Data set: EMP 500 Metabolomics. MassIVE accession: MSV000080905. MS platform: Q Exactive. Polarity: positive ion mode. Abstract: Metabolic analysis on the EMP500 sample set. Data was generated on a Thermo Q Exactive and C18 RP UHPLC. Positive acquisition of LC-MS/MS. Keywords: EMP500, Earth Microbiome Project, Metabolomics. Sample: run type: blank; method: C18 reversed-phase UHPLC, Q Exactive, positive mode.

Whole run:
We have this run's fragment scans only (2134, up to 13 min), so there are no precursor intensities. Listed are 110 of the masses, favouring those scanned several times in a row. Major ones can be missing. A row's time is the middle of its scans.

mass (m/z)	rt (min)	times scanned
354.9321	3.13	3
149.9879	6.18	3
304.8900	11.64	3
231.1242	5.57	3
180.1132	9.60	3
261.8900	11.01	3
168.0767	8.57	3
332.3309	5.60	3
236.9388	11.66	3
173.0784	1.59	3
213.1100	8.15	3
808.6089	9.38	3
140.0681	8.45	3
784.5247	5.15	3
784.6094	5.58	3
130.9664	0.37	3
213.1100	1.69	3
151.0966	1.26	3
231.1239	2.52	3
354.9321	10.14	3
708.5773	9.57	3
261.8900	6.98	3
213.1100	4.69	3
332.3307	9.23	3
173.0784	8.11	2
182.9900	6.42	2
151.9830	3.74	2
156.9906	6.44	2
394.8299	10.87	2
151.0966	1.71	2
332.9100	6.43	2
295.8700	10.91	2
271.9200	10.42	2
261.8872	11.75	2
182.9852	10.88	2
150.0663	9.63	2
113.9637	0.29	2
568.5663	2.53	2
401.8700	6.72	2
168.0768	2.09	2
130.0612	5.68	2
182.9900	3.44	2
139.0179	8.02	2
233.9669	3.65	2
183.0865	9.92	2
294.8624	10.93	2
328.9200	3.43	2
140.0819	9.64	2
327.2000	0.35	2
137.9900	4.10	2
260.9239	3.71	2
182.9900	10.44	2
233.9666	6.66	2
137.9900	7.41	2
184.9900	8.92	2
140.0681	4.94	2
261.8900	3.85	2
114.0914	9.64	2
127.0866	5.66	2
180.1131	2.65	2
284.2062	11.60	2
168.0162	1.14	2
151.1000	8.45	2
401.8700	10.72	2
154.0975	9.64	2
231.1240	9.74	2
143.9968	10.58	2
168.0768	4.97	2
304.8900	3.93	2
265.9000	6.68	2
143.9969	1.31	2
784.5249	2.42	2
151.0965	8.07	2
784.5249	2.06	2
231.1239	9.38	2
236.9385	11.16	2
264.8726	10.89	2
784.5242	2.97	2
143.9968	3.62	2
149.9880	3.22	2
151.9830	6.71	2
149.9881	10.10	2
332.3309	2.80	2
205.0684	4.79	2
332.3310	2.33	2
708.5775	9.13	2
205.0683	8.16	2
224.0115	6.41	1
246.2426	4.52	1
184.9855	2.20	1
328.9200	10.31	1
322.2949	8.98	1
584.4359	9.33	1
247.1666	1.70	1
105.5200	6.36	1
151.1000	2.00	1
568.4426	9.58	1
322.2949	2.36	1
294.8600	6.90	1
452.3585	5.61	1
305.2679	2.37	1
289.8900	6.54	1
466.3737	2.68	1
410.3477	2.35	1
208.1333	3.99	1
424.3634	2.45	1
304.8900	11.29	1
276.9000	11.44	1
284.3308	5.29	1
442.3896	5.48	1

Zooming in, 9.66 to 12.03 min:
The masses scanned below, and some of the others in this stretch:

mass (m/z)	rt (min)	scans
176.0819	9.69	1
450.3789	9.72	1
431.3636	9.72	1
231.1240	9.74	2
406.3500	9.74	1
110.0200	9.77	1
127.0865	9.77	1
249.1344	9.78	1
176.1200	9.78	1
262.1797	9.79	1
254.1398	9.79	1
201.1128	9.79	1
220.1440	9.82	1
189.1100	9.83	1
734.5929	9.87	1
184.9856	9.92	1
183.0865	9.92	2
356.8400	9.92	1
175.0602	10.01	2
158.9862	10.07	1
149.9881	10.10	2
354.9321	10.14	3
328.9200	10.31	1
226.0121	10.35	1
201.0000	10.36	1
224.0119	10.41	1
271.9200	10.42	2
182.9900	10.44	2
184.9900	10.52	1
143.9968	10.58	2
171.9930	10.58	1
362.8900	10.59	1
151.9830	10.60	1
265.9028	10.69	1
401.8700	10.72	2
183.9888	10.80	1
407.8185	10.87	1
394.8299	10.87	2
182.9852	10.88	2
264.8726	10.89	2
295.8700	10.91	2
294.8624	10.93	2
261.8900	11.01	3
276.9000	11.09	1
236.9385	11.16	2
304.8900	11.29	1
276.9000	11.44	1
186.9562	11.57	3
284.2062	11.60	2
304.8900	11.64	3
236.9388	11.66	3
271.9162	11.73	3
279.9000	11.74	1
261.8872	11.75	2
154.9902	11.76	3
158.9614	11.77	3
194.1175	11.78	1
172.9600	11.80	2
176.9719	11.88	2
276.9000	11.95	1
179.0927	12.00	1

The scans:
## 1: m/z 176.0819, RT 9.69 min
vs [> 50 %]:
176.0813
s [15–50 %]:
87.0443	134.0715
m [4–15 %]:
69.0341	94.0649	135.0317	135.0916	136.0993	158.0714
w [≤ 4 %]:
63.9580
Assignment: C9H10N3O+; most likely C9H9N3O as [M+H]+. No structure assigned.
Assigned peaks:
- 69.0341 C4H5O+
- 94.0649 C6H8N+
- 134.0715 C7H8N3+
- 158.0714 C9H8N3+
- 176.0813 C9H10N3O+ precursor

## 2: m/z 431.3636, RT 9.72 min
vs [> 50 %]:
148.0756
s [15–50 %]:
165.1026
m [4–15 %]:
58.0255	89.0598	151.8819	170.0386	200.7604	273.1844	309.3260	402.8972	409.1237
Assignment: C27H47N2O2+; most likely C27H46N2O2 as [M+H]+. No structure assigned. Class: Benzene and substituted derivatives.
Assigned peaks:
- 148.0756 C9H10NO+
- 165.1026 C9H13N2O+
- 273.1844 C18H25O2+
- 309.3260 C20H41N2+

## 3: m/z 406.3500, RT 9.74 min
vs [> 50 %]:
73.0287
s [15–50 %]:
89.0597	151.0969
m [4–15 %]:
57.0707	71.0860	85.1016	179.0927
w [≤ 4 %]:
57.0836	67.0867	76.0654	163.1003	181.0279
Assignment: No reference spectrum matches. No confident formula. Low-mass fragments fit 151.0969 C6H15O4+, 89.0597 C4H9O2+, 73.0287 C3H5O2+, 71.0860 C5H11+. Commonly read as 89.0597 (polyethylene glycol unit), though other structures fit.

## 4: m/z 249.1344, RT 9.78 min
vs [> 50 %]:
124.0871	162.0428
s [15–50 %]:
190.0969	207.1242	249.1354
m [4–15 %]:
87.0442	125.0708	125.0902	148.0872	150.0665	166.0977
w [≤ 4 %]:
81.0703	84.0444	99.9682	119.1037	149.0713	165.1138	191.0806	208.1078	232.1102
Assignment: The ion is C12H17N4O2+. This ion alone may not settle the call.
Assigned peaks:
- 87.0442 C4H7O2+
- 124.0871 C6H10N3+
- 125.0708 C6H9N2O+
- 148.0872 C8H10N3+
- 150.0665 C7H8N3O+
- 162.0428 C8H6N2O2+•
- 166.0977 C8H12N3O+
- 190.0969 C10H12N3O+
- 207.1242 C10H15N4O+
- 249.1354 C12H17N4O2+ precursor

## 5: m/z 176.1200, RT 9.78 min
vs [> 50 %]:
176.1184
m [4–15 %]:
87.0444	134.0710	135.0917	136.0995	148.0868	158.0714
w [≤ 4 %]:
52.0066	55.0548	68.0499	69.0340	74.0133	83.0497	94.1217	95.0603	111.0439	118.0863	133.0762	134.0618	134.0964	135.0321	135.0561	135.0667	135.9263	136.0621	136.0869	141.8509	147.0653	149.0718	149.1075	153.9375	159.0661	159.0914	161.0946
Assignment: The ion is C10H14N3+.
Assigned peaks:
- 52.0066 C2N2+•
- 55.0548 C4H7+
- 68.0499 C4H6N+
- 95.0603 C5H7N2+
- 133.0762 C8H9N2+
- 134.0710 C7H8N3+
- 134.0964 C9H12N+
- 135.0917 C8H11N2+
- 136.0869 C7H10N3+
- 136.0995 C8H12N2+•
- 148.0868 C8H10N3+
- 149.1075 C9H13N2+
- 159.0914 C10H11N2+
- 161.0946 C9H11N3+•
- 176.1184 C10H14N3+ precursor

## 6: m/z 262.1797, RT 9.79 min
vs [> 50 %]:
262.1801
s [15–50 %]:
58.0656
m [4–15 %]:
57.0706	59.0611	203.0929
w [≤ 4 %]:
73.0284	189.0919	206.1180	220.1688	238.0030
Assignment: Best ion formula, uncertain: C16H24NO2+. A better scan would help confirm this.
Assigned peaks:
- 57.0706 C4H9+
- 58.0656 C3H8N+
- 73.0284 C3H5O2+
- 189.0919 C12H13O2+
- 206.1180 C12H16NO2+
- 220.1688 C14H22NO+
- 262.1801 C16H24NO2+ precursor

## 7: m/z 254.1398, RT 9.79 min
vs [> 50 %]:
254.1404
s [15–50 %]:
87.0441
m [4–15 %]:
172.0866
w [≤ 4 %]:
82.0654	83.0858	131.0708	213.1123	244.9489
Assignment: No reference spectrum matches. No confident formula. Low-mass fragments fit 172.0866 C10H10N3+, 87.0441 C4H7O2+, 83.0858 C6H11+, 82.0654 C5H8N+.

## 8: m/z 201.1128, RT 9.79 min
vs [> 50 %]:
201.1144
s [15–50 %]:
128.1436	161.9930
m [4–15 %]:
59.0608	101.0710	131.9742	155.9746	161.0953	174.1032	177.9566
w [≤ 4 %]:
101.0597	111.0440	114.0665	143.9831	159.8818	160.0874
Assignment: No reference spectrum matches. No confident formula. Low-mass fragments fit 160.0874 C9H10N3+, 111.0440 C6H7O2+, 101.0597 C5H9O2+, 59.0608 C2H7N2+.

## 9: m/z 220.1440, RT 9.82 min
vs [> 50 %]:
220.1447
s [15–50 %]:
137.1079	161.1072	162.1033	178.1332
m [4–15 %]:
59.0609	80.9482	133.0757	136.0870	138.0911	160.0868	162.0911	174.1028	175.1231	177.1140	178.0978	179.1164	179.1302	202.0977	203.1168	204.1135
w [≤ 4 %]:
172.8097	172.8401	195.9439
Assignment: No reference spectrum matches. No confident formula. Precursor loses C2H2O to 178.1332, C3H6 to 178.0978, CH3NO to 175.1231, C2H6O to 174.1028. Low-mass fragments fit 174.1028 C10H12N3+, 162.0911 C10H12NO+, 161.1072 C10H13N2+, 160.0868 C9H10N3+, 138.0911 C8H12NO+, 136.0870 C7H10N3+, 133.0757 C8H9N2+.

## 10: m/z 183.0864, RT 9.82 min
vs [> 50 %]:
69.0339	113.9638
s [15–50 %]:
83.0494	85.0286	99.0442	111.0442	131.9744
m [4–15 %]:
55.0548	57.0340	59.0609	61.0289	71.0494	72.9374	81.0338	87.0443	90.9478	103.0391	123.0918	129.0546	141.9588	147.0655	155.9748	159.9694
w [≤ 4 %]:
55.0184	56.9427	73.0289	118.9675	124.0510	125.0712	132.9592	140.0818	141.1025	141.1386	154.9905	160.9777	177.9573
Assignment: Tentatively Mannitol, OCC(O)C(O)C(O)C(O)CO or a related isomer (C6H14O6, [M+H]+).
Assigned peaks:
- 55.0548 C4H7+
- 57.0340 C3H5O+
- 61.0289 C2H5O2+
- 69.0339 C4H5O+
- 71.0494 C4H7O+
- 81.0338 C5H5O+
- 83.0494 C5H7O+
- 85.0286 C4H5O2+
- 87.0443 C4H7O2+
- 99.0442 C5H7O2+
- 103.0391 C4H7O3+
- 111.0442 C6H7O2+
- 129.0546 C6H9O3+
- 147.0655 C6H11O4+

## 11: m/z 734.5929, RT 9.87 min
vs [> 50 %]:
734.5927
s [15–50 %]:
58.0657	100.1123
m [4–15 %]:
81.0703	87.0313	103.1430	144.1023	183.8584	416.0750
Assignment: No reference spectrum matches. No confident formula. Low-mass fragments fit 144.1023 C7H14NO2+, 100.1123 C6H14N+, 81.0703 C6H9+.

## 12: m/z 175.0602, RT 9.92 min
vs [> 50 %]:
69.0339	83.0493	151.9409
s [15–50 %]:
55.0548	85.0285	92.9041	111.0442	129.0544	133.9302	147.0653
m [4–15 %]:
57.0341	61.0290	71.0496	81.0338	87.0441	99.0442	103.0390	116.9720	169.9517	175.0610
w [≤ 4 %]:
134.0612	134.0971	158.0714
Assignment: C7H11O5+; most likely C7H10O5 as [M+H]+. No structure assigned.
Assigned peaks:
- 55.0548 C4H7+
- 57.0341 C3H5O+
- 61.0290 C2H5O2+
- 69.0339 C4H5O+
- 71.0496 C4H7O+
- 81.0338 C5H5O+
- 83.0493 C5H7O+
- 85.0285 C4H5O2+
- 87.0441 C4H7O2+
- 99.0442 C5H7O2+
- 103.0390 C4H7O3+
- 111.0442 C6H7O2+
- 129.0544 C6H9O3+
- 147.0653 C6H11O4+
- 175.0610 C7H11O5+ precursor
Candidates, with the chance of each:
- O=COC1COC2C(O)COC12 as [M+H]+ (24%)
- [2-(3,4-dihydroxyoxolan-2-yl)-2-hydroxyethyl] formate, O=COCC(O)C1OCC(O)C1O as [M+H-H2O]+ (6%)
- 3,5,10,11-tetraoxatricyclo[6.2.1.02,6]undecan-7-ol, OC1C2COC(O2)C2OCOC12 as [M+H]+ (6%)
- something else (64%)

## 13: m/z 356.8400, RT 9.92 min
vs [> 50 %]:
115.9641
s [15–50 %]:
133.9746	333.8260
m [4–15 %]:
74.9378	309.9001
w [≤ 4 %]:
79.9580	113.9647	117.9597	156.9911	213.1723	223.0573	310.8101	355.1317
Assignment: Reads as inorganic or metal-containing ion.

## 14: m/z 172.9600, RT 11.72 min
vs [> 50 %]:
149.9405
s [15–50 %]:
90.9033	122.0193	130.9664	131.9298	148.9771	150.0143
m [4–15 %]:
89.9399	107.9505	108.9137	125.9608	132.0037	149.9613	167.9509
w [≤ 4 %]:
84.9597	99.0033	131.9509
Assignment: Reads as inorganic or metal-containing ion.

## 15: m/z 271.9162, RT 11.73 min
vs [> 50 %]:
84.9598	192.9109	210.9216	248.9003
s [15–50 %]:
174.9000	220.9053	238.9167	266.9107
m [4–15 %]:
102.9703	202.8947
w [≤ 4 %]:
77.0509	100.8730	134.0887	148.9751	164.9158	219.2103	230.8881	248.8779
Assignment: Reads as inorganic or metal-containing ion.

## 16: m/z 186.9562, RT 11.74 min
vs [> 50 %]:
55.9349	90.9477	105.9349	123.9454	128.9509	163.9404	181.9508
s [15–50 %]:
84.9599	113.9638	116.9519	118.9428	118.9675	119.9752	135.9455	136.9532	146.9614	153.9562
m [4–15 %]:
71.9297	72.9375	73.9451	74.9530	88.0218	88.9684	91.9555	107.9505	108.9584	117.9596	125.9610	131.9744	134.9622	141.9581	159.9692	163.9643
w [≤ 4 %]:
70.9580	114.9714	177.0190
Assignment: Reads as inorganic or metal-containing ion.

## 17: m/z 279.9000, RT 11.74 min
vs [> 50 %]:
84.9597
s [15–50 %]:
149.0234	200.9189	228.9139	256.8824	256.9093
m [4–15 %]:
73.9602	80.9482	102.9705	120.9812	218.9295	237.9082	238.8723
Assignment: Reads as inorganic or metal-containing ion.

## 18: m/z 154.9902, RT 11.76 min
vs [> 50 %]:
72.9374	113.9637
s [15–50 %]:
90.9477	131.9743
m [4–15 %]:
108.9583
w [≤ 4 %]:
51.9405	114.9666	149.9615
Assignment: Reads as inorganic or metal-containing ion.

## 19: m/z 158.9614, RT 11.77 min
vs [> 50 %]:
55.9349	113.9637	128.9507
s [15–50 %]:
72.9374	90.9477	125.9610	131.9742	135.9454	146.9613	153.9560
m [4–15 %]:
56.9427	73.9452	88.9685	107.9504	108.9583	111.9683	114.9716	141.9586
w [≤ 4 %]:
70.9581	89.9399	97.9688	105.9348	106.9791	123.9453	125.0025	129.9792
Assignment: Reads as salt cluster ion.

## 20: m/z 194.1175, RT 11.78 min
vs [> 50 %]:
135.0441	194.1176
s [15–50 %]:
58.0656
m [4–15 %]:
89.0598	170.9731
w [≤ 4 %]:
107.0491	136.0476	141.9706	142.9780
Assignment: Tentatively (4-carboxyphenyl)methyl-trimethylazanium, C[N+](C)(C)Cc1ccc(C(=O)O)cc1 (C11H16NO2, [M]+).
Assigned peaks:
- 58.0656 C3H8N+
- 107.0491 C7H7O+
- 135.0441 C8H7O2+
- 194.1176 C11H16NO2+ precursor
Candidates for C11H16NO2 [M]+, with the chance of each:
- (4-carboxyphenyl)methyl-trimethylazanium, C[N+](C)(C)Cc1ccc(C(=O)O)cc1 (56%)
- (3-carboxyphenyl)methyl-trimethylazanium, C[N+](C)(C)Cc1cccc(C(=O)O)c1 (6%)
- something else (38%)

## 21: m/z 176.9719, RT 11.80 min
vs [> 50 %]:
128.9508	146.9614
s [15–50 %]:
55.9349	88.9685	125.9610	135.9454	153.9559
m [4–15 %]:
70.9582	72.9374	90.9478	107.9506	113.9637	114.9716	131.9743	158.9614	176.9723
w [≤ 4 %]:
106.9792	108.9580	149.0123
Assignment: Reads as inorganic or metal-containing ion.

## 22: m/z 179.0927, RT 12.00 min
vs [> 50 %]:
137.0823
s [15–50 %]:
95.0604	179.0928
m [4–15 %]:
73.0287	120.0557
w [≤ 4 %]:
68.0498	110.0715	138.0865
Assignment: The ion is C8H11N4O+.
Assigned peaks:
- 95.0604 C5H7N2+
- 120.0557 C6H6N3+
- 137.0823 C6H9N4+
- 179.0928 C8H11N4O+ precursor

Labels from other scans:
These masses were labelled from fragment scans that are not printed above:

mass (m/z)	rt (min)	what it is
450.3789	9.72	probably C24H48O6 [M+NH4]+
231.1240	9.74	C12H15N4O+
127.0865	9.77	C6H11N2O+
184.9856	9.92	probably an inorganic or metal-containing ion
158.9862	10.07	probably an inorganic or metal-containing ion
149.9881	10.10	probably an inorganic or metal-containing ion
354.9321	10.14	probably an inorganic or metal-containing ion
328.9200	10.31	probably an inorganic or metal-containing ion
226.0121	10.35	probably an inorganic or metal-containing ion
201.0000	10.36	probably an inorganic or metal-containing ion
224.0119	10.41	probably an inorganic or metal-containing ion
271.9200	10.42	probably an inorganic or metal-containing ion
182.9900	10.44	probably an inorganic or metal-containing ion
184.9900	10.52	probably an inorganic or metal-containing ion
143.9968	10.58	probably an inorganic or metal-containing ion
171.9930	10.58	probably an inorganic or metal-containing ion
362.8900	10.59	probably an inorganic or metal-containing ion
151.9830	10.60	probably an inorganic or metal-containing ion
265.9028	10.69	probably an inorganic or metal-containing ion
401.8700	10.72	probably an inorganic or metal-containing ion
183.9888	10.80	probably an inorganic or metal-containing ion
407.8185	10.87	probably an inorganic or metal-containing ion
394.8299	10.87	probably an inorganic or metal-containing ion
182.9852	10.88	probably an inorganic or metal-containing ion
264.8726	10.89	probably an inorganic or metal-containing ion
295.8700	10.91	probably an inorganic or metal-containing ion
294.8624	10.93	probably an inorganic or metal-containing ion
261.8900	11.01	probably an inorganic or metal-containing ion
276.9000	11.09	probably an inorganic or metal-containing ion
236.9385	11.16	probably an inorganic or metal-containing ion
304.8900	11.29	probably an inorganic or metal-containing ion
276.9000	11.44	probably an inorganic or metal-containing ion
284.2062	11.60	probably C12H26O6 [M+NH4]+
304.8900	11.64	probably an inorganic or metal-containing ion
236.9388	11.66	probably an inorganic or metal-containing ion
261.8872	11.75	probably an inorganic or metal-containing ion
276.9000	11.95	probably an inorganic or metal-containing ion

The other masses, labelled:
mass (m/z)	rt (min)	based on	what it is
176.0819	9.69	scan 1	probably C9H9N3O [M+H]+
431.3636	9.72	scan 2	probably C27H46N2O2 [M+H]+
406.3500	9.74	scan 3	unassigned
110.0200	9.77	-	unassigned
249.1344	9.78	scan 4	probably C12H17N4O2+
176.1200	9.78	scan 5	C10H14N3+
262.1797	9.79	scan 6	tentatively C16H24NO2+
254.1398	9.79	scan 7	unassigned
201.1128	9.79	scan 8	unassigned
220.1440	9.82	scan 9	unassigned
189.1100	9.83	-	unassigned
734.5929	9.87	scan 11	unassigned
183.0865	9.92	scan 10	tentatively Mannitol or an isomer, C6H14O6 [M+H]+
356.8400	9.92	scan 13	probably an inorganic or metal-containing ion
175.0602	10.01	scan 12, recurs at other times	probably C7H10O5 [M+H]+ (perhaps background, or a peak's tail)
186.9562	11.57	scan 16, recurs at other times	probably an inorganic or metal-containing ion (perhaps background, or a peak's tail)
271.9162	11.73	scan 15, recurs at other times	probably an inorganic or metal-containing ion (perhaps background, or a peak's tail)
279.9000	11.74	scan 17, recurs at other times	probably an inorganic or metal-containing ion (perhaps background, or a peak's tail)
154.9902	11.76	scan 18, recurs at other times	probably an inorganic or metal-containing ion (perhaps background, or a peak's tail)
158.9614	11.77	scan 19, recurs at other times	probably a salt cluster ion (perhaps background, or a peak's tail)
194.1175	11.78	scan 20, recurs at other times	tentatively (4-carboxyphenyl)methyl-trimethylazanium, C11H16NO2 [M]+, usually a lab contaminant (perhaps background, or a peak's tail)
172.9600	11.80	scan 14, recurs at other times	probably an inorganic or metal-containing ion (perhaps background, or a peak's tail)
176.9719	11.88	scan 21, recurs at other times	probably an inorganic or metal-containing ion (perhaps background, or a peak's tail)
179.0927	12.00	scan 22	C8H11N4O+